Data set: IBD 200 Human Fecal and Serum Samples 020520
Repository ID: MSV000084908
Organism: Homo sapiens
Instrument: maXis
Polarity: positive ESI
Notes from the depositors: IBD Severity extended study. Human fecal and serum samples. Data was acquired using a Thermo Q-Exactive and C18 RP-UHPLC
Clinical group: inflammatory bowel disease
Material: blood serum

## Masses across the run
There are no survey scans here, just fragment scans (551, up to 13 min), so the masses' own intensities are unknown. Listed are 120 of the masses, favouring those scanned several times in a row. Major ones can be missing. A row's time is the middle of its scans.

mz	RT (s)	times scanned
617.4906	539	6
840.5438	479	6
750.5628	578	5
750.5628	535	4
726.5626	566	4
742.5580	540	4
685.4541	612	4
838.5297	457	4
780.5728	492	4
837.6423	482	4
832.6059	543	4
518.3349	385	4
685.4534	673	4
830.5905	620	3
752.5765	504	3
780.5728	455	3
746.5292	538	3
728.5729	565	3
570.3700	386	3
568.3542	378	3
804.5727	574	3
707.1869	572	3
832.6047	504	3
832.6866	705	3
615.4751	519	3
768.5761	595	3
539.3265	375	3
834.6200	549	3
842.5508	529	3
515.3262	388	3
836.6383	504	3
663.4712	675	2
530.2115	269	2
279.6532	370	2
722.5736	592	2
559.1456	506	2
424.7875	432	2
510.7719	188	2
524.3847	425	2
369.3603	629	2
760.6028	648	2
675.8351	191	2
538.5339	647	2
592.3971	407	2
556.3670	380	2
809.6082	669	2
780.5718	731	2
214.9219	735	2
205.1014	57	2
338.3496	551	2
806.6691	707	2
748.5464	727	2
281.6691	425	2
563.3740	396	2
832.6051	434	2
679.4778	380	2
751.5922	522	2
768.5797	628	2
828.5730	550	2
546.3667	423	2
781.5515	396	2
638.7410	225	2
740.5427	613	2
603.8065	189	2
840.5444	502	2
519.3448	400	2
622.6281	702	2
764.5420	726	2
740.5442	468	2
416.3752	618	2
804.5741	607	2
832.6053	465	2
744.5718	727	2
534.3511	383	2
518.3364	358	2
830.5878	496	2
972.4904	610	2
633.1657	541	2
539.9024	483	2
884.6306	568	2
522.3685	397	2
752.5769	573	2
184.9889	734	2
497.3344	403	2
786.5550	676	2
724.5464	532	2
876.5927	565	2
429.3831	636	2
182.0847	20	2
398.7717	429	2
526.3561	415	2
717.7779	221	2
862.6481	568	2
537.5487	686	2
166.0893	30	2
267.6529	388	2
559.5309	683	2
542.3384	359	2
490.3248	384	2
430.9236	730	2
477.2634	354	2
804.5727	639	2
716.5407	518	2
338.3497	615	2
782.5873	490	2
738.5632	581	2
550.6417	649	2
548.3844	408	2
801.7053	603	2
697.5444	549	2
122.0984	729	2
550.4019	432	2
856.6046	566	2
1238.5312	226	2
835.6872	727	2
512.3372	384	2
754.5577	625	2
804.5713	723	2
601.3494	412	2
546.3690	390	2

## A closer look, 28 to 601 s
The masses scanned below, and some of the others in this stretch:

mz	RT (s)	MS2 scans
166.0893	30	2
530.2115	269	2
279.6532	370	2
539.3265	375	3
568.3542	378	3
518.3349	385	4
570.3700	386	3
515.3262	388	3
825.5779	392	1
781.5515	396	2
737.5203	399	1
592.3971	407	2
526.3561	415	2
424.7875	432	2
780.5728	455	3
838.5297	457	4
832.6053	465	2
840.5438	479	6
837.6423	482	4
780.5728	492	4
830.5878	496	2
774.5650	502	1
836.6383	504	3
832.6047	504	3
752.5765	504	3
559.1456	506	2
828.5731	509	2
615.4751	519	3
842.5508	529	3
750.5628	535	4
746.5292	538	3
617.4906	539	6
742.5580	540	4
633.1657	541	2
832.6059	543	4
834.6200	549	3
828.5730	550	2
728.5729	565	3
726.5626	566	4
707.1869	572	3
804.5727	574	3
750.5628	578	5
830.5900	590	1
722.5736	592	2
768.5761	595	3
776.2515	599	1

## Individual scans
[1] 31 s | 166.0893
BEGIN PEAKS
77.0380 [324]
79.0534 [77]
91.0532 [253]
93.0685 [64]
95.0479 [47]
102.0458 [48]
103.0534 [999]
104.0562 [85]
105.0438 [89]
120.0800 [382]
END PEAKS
[M+H]+ of C9H11NO2, probably Phenylalanine, NC(Cc1ccccc1)C(=O)O. Class: Carboxylic acids and derivatives.
Structure candidates for C9H11NO2 [M+H]+, most likely first:
  Phenylalanine, NC(Cc1ccccc1)C(=O)O, p=88%
  not listed, p=12%
Annotated peaks:
  77.0380 C6H5+ phenyl
  79.0534 C6H7+ (*c1ccccc1)
  91.0532 C7H7+ benzyl/tropylium
  93.0685 C7H9+ (*Cc1ccccc1)
  95.0479 C6H7O+
  103.0534 C8H7+
  120.0800 C8H10N+ phenylalanine immonium

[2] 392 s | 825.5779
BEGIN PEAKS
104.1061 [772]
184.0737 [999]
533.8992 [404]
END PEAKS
Likely formula C45H78NO9P ([M+NH4]+, ion C45H82N2O9P+).
Annotated peaks:
  104.1061 C5H14NO+

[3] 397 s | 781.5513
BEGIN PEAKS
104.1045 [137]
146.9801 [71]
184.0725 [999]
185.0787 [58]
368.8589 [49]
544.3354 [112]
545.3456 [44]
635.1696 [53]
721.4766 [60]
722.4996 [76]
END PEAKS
Ion formula probably C43H78N2O8P+. A better scan would help confirm this.
Annotated peaks:
  544.3354 C28H51NO7P+
  721.4766 C41H70O8P+

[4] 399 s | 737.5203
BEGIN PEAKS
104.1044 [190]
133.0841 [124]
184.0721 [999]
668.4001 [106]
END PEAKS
Probably SM 36:6;O3, C41H73N2O7P, as [M+H]+.

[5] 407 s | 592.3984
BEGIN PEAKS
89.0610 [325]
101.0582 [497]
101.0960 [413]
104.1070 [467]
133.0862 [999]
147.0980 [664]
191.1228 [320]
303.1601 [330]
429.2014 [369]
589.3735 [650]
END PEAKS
A weak lead: PC 22:1, C30H59NO8P, [M]+. A better scan would help confirm this.
Annotated peaks:
  101.0582 C5H9O2+
  101.0960 C6H13O+
  104.1070 C5H14NO+
  303.1601 C18H23O4+

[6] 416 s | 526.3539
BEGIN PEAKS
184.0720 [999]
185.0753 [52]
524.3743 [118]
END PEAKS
Likely formula C25H52NO8P ([M+H]+, ion C25H53NO8P+). Class: Glycerophospholipids.

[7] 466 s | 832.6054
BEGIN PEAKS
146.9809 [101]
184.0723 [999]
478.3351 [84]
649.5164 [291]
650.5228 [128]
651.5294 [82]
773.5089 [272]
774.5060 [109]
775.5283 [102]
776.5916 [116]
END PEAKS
A weak lead: PS 39:1, C45H86NO10P, [M+H]+. A better scan would help confirm this.

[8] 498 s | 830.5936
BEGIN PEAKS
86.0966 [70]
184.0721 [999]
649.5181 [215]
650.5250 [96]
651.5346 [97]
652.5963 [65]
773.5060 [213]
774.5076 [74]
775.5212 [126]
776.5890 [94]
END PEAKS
Ion formula probably C45H85NO10P+.
Annotated peaks:
  86.0966 C5H12N+
  650.5250 C39H73NO4P+

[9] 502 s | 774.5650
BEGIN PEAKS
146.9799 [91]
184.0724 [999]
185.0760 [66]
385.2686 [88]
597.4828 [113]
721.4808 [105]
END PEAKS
A weak lead: PC 34:2;O, C42H80NO9P, [M+H]+. A better scan would help confirm this.

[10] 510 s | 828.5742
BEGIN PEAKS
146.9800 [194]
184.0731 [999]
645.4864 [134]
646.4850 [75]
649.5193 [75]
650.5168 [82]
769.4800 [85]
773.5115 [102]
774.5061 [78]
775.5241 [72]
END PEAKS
Ion formula probably C45H83NO10P+.
Annotated peaks:
  775.5241 C45H76O8P+

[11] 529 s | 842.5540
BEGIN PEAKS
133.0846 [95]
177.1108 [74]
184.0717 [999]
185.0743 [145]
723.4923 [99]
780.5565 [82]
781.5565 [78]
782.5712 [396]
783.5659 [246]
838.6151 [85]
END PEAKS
Ion formula probably C45H81NO11P+.
Annotated peaks:
  723.4923 C41H72O8P+

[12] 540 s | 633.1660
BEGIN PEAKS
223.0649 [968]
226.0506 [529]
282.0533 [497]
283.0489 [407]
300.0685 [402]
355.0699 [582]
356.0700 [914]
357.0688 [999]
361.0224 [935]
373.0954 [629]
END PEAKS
Likely siloxane background ion. A better scan would help confirm this.

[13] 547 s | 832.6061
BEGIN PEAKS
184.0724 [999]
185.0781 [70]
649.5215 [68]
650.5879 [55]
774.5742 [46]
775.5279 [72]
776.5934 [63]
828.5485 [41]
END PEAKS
A weak lead: PS 39:1, C45H86NO10P, [M+H]+.

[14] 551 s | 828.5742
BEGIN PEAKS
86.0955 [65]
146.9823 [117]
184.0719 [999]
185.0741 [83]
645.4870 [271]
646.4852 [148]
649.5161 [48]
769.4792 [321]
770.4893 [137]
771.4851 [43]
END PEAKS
Ion formula probably C45H83NO10P+.
Annotated peaks:
  86.0955 C5H12N+
  146.9823 C4H4O4P+
  770.4893 C41H73NO10P+

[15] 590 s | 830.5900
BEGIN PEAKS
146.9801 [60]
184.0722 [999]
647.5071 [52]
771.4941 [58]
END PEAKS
Ion formula probably C45H85NO10P+.

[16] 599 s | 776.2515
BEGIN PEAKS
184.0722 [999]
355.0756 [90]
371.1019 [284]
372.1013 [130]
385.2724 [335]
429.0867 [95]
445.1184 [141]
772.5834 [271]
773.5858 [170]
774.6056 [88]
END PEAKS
Likely siloxane background ion. A better scan would help confirm this.

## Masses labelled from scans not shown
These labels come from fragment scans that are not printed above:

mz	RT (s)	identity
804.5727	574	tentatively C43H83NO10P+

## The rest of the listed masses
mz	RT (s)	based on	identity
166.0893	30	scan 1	likely Phenylalanine, C9H11NO2 [M+H]+
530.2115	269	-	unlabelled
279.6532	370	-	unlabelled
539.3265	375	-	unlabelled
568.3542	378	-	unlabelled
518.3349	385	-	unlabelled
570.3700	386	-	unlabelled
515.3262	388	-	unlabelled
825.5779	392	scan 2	probably C45H78NO9P [M+NH4]+
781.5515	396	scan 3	tentatively C43H78N2O8P+
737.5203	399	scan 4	likely SM 36:6;O3, C41H73N2O7P [M+H]+
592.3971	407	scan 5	tentatively PC 22:1, C30H59NO8P [M]+
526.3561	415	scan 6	probably C25H52NO8P [M+H]+
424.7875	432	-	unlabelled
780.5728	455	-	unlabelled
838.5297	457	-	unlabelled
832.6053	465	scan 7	tentatively PS 39:1, C45H86NO10P [M+H]+
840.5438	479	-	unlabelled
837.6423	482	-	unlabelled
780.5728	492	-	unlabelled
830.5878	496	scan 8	tentatively C45H85NO10P+
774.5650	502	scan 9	tentatively PC 34:2;O, C42H80NO9P [M+H]+
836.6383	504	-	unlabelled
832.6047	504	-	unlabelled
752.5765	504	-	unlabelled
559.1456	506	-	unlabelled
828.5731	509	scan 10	tentatively C45H83NO10P+
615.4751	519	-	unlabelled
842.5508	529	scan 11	tentatively C45H81NO11P+
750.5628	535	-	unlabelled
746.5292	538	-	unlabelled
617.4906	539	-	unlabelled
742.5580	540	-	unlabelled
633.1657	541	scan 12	probably a siloxane background ion
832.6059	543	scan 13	tentatively PS 39:1, C45H86NO10P [M+H]+
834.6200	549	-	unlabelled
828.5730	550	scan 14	tentatively C45H83NO10P+
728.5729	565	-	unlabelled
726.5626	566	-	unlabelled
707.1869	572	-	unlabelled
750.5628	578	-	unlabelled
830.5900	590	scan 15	tentatively C45H85NO10P+
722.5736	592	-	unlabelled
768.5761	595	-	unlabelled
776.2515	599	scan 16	probably a siloxane background ion